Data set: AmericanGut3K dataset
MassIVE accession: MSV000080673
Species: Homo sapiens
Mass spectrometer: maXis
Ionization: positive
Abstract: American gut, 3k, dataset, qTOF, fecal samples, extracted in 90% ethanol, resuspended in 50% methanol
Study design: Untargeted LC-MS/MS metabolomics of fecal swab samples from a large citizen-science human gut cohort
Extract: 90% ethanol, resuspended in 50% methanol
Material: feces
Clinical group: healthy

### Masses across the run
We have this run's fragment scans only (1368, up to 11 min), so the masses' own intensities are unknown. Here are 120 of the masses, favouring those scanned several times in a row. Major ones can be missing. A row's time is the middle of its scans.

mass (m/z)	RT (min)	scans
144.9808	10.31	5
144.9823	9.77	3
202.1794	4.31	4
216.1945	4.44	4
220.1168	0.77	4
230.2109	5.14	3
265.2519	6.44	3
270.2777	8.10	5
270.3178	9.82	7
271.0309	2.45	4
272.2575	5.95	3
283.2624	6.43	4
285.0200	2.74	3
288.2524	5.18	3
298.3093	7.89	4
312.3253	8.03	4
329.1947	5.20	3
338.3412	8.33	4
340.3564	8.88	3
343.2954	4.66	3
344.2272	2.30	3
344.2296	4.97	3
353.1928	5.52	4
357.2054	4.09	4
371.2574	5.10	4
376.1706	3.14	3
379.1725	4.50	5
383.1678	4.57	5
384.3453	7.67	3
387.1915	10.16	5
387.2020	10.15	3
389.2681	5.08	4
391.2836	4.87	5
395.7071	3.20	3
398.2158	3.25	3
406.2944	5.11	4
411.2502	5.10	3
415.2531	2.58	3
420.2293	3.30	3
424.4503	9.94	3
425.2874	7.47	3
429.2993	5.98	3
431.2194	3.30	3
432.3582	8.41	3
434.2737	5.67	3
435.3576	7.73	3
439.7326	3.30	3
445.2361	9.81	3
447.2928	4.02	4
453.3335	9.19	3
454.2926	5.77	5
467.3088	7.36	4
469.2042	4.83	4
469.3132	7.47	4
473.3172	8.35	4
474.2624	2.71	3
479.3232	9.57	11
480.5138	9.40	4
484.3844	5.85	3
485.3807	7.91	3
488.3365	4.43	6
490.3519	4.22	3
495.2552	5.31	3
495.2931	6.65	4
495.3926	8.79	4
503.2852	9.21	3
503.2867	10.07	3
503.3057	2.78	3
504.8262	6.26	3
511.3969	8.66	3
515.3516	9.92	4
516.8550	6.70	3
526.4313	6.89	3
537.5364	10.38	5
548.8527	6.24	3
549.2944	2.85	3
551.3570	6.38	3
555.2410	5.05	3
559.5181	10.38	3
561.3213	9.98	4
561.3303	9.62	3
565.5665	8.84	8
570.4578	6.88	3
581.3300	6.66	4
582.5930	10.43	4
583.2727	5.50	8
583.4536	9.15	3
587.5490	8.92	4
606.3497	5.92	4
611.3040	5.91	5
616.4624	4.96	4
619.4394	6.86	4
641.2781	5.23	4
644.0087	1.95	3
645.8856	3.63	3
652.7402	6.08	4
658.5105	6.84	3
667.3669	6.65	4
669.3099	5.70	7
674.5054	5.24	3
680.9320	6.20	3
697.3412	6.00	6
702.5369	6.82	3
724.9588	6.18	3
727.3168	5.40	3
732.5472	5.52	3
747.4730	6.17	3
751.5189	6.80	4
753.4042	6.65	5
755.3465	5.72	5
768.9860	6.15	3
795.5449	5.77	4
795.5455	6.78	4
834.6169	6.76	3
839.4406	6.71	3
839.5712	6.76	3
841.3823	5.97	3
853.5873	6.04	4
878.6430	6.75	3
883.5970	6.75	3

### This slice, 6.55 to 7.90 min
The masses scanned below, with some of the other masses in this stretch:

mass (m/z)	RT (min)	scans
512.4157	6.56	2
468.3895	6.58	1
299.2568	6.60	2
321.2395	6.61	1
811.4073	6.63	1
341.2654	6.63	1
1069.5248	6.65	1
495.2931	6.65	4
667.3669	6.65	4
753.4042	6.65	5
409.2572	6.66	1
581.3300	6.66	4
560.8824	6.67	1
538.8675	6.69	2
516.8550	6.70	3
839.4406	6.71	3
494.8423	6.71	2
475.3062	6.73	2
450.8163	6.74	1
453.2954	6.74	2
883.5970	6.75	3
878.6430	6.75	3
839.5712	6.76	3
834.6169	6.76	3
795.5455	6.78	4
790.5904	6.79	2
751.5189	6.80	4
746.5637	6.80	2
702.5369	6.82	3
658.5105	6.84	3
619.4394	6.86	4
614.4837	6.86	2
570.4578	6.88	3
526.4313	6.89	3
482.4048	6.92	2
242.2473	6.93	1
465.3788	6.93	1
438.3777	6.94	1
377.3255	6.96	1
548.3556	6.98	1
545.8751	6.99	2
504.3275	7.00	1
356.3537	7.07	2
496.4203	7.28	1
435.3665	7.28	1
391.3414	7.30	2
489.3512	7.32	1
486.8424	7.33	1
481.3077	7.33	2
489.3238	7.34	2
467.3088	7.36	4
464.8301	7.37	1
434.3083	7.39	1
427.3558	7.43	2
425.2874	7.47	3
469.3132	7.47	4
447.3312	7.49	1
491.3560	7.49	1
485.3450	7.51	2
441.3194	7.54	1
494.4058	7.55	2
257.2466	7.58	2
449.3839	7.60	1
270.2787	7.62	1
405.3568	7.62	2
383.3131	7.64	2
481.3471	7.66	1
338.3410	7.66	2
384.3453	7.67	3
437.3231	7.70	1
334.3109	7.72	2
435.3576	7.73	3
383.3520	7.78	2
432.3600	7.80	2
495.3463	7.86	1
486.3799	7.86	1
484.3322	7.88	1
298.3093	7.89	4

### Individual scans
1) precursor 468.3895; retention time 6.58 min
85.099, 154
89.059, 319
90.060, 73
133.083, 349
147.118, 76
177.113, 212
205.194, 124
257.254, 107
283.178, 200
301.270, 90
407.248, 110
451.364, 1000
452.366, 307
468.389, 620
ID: Ion C24H54NO7+, likely [M+NH4]+ of C24H50O7; structure open. A better scan would help confirm this. (p = 0.70).
Ranked candidates for C24H50O7 [M+NH4]+: Hexaethylene glycol monododecyl ether, CCCCCCCCCCCCOCCOCCOCCOCCOCCOCCO 0.27; something else 0.73
Peak formulas, by exact mass: 205.194 C15H25+; 451.364 C24H51O7+ loss of NH3; 468.389 precursor

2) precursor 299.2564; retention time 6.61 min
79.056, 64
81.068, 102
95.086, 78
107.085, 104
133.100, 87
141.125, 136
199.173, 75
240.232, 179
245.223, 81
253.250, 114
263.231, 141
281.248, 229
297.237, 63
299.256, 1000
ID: Tentative composition C18H35O3+.

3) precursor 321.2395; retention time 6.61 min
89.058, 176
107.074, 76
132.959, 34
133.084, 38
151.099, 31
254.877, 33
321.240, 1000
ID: Tentative composition C18H34NaO3+. Another ion of the same compound would help confirm this.

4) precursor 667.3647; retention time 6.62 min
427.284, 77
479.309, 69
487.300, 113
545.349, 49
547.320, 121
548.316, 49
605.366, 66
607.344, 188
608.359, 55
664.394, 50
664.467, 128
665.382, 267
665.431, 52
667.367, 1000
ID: Losses from the precursor: C2H4O2 to 607.344, C6H12O6 to 487.300.

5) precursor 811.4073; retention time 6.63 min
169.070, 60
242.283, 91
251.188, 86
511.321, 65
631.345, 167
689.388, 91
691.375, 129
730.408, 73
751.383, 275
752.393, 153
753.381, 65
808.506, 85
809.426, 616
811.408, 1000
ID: Tentative composition C39H64NaO16+. A better scan would help confirm this.

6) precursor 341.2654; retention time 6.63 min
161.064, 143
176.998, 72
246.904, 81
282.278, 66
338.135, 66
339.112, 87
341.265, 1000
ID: Composition C18H38NaO4+; not identified further. Another ion of the same compound would help confirm this.

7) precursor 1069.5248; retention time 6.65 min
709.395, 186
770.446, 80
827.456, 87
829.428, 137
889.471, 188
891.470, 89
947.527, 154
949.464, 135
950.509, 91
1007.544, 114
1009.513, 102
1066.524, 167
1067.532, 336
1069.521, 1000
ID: Tentative composition C51H82NaO22+. A better scan would help confirm this. (p = 0.80).
Peak formulas, by exact mass: 770.446 C40H66O14+•; 947.527 C49H80NaO16+; 1069.521 precursor

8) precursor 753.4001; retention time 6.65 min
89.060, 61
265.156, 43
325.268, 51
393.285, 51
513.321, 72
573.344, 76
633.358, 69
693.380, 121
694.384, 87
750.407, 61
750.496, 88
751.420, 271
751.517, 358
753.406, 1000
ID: Losses from the precursor: C2H4O2 to 693.380. Fragments with one fitting formula: 89.060 C4H9O2+. Commonly read as 89.060 (polyethylene glycol unit), though other structures fit.

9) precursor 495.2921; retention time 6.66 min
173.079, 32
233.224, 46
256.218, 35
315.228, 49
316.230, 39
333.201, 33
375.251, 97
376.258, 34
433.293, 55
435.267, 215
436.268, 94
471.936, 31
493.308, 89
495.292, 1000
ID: Tentative composition C25H44NaO8+.

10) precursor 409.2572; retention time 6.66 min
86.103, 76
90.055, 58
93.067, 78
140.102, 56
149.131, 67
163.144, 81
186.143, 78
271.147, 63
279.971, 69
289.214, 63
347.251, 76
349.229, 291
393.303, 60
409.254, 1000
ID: Tentative composition C21H38NaO6+. A better scan would help confirm this.

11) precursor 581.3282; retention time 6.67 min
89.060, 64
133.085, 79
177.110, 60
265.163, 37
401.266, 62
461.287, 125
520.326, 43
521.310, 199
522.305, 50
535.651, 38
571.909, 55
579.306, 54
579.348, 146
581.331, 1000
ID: Tentative composition C31H49O10+. A better scan would help confirm this.

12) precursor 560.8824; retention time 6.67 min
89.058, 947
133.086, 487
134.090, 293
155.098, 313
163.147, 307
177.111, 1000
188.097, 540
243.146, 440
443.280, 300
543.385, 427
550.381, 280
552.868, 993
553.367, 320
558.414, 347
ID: Fragments with one fitting formula: 163.147 C12H19+.

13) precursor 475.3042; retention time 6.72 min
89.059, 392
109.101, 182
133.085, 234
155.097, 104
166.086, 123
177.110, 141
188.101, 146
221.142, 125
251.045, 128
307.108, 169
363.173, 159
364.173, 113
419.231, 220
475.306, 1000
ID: Fragments with one fitting formula: 109.101 C8H13+, 89.059 C4H9O2+. Commonly read as 89.059 (polyethylene glycol unit), though other structures fit.

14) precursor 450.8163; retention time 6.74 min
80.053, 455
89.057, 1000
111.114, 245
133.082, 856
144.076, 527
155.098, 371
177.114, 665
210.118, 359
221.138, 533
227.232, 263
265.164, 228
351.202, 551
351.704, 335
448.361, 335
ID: Not annotated.

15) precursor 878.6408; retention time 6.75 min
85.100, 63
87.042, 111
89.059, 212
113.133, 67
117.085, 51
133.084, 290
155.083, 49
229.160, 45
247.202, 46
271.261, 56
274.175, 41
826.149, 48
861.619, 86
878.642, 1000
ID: Tentative composition C43H92NO16+. A better scan would help confirm this.

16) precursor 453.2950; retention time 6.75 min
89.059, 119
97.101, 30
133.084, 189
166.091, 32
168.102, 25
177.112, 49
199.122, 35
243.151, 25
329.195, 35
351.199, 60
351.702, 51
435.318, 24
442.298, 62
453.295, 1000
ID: Fragments with one fitting formula: 97.101 C7H13+, 89.059 C4H9O2+. Commonly read as 89.059 (polyethylene glycol unit), though other structures fit.

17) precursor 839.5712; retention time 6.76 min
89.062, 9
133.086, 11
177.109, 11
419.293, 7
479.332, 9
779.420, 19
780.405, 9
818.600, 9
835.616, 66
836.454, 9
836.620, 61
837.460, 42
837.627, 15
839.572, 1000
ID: Tentative composition C41H84NaO15+. Another ion of the same compound would help confirm this.

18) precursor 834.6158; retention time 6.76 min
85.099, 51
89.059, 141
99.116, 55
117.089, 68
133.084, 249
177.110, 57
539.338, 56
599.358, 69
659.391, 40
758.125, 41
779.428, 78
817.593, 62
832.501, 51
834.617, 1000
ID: Tentative composition C41H88NO15+. A better scan would help confirm this.

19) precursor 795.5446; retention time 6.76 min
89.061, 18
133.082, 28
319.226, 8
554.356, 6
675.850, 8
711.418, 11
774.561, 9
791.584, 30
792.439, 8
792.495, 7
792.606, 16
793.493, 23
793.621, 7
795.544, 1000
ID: Tentative composition C39H80NaO14+. Another ion of the same compound would help confirm this.

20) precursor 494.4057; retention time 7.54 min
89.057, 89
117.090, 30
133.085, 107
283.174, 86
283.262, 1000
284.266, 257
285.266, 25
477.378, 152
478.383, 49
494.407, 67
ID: Composition C26H56NO7+; not identified further. Some main peaks are unassigned, so the spectrum may be mixed.

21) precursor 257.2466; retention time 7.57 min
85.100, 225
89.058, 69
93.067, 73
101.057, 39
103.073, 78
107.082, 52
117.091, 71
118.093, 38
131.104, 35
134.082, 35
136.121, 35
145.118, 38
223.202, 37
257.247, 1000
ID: Ion C16H33O2+, likely [M+H]+ of C16H32O2; structure open.

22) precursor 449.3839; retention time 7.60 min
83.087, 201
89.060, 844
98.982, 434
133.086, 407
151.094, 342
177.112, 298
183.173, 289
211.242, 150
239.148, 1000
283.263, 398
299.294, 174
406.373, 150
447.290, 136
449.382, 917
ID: Ion C25H53O6+, likely [M+H]+ of C25H52O6; structure open. A better scan would help confirm this. (p = 0.75).
Ranked candidates for C25H52O6 [M+H]+: CCCCCCCCCCCCCCCOCCOCCOCCOCCOCCO 0.28; CCCCCCCCOCCOCCOCCOCCOCCOCCCCCCC 0.03; something else 0.69
Peak formulas, by exact mass: 183.173 C12H23O+; 211.242 C15H31+; 239.148 C10H23O6+; 299.294 C19H39O2+; 449.382 precursor

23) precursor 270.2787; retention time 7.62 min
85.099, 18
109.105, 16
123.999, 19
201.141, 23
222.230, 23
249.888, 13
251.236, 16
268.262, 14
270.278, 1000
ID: Tentative composition C17H36NO+.

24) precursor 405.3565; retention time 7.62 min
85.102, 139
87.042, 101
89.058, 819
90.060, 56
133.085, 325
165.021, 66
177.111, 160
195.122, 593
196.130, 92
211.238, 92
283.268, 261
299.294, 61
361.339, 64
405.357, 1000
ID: Tentative composition C23H49O5+. A better scan would help confirm this.

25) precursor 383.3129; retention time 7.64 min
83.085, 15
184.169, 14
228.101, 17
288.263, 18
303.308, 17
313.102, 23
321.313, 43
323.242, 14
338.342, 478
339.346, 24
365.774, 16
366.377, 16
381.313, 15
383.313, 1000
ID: Tentative composition C21H44NaO4+. Another ion of the same compound would help confirm this.

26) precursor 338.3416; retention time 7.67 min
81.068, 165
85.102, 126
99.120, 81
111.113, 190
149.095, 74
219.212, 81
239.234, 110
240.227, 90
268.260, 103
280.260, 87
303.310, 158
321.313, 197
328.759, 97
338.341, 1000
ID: Composition C22H44NO+; not identified further.

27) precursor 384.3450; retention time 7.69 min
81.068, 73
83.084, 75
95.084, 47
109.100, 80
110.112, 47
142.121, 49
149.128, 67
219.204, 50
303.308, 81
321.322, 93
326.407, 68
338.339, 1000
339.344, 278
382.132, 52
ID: Composition C23H46NO3+; not identified further. A better scan would help confirm this. (p = 0.97).
Peak formulas, by exact mass: 109.100 C8H13+; 142.121 C8H16NO+; 338.339 C22H44NO+ loss of CH2O2

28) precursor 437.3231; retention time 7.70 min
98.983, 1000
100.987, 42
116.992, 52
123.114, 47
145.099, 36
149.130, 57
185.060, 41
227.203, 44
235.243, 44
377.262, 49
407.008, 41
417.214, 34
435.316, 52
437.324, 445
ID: Tentative composition C24H46NaO5+. Another ion of the same compound would help confirm this. Some main peaks are unassigned, so the spectrum may be mixed.

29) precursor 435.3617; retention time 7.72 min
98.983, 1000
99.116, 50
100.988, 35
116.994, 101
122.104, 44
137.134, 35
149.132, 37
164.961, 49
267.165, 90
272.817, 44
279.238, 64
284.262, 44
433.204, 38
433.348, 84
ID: Composition C24H52O4P+; not identified further. A better scan would help confirm this. Some main peaks are unassigned, so the spectrum may be mixed.

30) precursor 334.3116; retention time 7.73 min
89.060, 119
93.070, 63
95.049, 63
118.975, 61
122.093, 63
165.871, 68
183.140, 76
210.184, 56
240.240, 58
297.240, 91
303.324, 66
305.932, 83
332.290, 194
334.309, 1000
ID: Composition C22H40NO+; not identified further. A better scan would help confirm this.

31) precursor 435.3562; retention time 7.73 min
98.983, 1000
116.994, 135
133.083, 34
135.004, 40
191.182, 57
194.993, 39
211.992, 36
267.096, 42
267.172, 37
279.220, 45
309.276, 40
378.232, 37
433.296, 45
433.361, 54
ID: Tentative composition C24H48N2NaO3+. A better scan would help confirm this. (p = 0.68).
Ranked candidates for C24H48N2O3 [M+Na]+: 2-amino-6-(octadecanoylamino)hexanoic acid, CCCCCCCCCCCCCCCCCC(=O)NCCCCC(N)C(=O)O 0.33; something else 0.67

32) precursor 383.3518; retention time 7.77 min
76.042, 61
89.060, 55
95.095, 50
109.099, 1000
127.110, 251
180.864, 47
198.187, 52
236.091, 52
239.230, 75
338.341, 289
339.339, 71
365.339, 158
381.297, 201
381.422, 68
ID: Composition C24H47O3+; not identified further. A better scan would help confirm this. Some main peaks are unassigned, so the spectrum may be mixed.

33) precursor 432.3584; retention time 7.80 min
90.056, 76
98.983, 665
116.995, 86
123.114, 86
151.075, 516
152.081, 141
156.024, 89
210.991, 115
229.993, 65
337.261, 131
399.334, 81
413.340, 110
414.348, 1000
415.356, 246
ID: Tentative composition C26H46N3O2+. A better scan would help confirm this. (p = 0.72).
Peak formulas, by exact mass: 151.075 C9H11O2+; 413.340 C26H43N3O+•; 414.348 C26H44N3O+ loss of H2O; 415.356 C26H45N3O+•

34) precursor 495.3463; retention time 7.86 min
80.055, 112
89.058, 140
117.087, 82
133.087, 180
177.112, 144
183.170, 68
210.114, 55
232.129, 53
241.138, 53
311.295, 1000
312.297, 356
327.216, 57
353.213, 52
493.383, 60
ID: Tentative composition C32H47O4+. A better scan would help confirm this. (p = 0.78).
Peak formulas, by exact mass: 311.295 C20H39O2+

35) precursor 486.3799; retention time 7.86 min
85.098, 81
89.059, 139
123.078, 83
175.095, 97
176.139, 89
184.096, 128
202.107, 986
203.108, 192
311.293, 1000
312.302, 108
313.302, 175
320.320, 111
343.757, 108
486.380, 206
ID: Tentative composition C27H52NO6+. A better scan would help confirm this. (p = 0.77).
Peak formulas, by exact mass: 184.096 C9H14NO3+; 202.107 C9H16NO4+; 311.293 C20H39O2+; 486.380 precursor

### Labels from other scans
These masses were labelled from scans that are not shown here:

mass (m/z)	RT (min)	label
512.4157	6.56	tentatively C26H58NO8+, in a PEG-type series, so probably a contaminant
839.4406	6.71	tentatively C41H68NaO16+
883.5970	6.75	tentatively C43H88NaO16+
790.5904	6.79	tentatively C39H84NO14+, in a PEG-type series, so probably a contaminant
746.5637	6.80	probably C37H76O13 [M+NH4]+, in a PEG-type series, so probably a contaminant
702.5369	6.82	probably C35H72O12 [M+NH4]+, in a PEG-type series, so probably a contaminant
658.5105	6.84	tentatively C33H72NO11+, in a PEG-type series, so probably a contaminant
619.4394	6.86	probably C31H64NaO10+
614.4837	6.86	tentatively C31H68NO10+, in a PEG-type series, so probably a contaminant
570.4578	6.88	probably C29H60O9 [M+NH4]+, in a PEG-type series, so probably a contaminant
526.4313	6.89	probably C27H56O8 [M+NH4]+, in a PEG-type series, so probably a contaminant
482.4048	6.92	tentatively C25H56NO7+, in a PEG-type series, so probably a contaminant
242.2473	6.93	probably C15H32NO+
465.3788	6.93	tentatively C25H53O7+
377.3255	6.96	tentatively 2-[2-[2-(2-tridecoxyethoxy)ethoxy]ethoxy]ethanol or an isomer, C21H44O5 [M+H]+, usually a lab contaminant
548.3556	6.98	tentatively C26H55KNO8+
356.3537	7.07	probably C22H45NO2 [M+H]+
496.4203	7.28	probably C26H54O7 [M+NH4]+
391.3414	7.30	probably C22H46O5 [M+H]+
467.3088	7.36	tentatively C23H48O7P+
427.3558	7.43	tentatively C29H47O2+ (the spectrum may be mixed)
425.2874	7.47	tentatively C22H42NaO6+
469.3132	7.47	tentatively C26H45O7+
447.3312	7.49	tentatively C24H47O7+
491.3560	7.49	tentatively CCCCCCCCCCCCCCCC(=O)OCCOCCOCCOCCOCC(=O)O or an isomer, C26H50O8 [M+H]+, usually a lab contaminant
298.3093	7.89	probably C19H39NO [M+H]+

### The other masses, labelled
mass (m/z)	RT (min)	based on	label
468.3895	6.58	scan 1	probably C24H50O7 [M+NH4]+, in a PEG-type series, so probably a contaminant
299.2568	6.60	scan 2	tentatively C18H35O3+
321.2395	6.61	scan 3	tentatively C18H34NaO3+
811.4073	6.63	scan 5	tentatively C39H64NaO16+
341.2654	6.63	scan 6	probably C18H38NaO4+
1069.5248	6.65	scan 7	tentatively C51H82NaO22+
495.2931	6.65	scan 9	tentatively C25H44NaO8+
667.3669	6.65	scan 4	unassigned
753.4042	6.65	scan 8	unassigned
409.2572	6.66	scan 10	tentatively C21H38NaO6+
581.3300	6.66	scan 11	tentatively C31H49O10+
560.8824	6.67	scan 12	unassigned
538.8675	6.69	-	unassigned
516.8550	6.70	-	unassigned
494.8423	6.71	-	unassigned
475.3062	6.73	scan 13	unassigned
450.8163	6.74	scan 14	unassigned
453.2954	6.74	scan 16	unassigned
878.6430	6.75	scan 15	tentatively C43H92NO16+, in a PEG-type series, so probably a contaminant
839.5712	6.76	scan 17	tentatively C41H84NaO15+
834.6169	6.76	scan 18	tentatively C41H88NO15+, in a PEG-type series, so probably a contaminant
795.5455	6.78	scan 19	tentatively C39H80NaO14+
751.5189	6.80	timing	probably [M+Na]+ of the molecule that gives 746.5637 (C37H76O13), in a PEG-type series, so probably a contaminant
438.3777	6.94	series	probably an ethoxylated polymer, in a series 44.026 Da apart in neutral mass
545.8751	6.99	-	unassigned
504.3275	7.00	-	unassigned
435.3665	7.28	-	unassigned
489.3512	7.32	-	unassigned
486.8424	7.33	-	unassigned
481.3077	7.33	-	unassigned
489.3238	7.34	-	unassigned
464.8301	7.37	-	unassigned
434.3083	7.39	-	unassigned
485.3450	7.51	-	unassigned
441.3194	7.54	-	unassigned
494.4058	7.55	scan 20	probably C26H56NO7+ (the spectrum may be mixed)
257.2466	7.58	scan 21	probably C16H32O2 [M+H]+
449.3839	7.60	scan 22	probably C25H52O6 [M+H]+
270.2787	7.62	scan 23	tentatively C17H36NO+
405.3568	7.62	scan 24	tentatively C23H49O5+
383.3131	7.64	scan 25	tentatively C21H44NaO4+
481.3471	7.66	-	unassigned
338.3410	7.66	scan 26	probably C22H44NO+
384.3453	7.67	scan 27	probably C23H46NO3+
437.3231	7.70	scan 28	tentatively C24H46NaO5+ (the spectrum may be mixed)
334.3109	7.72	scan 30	probably C22H40NO+
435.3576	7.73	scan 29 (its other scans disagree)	probably C24H52O4P+ (the spectrum may be mixed)
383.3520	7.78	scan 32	probably C24H47O3+ (the spectrum may be mixed)
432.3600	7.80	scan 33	tentatively C26H46N3O2+
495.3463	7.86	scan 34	tentatively C32H47O4+
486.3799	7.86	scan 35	tentatively C27H52NO6+
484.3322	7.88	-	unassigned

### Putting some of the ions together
- At 6.80 min, 2 masses probably come from one molecule, C37H76O13, in a PEG-type series, so probably a contaminant: 746.5637 [M+NH4]+ and 751.5189 [M+Na]+.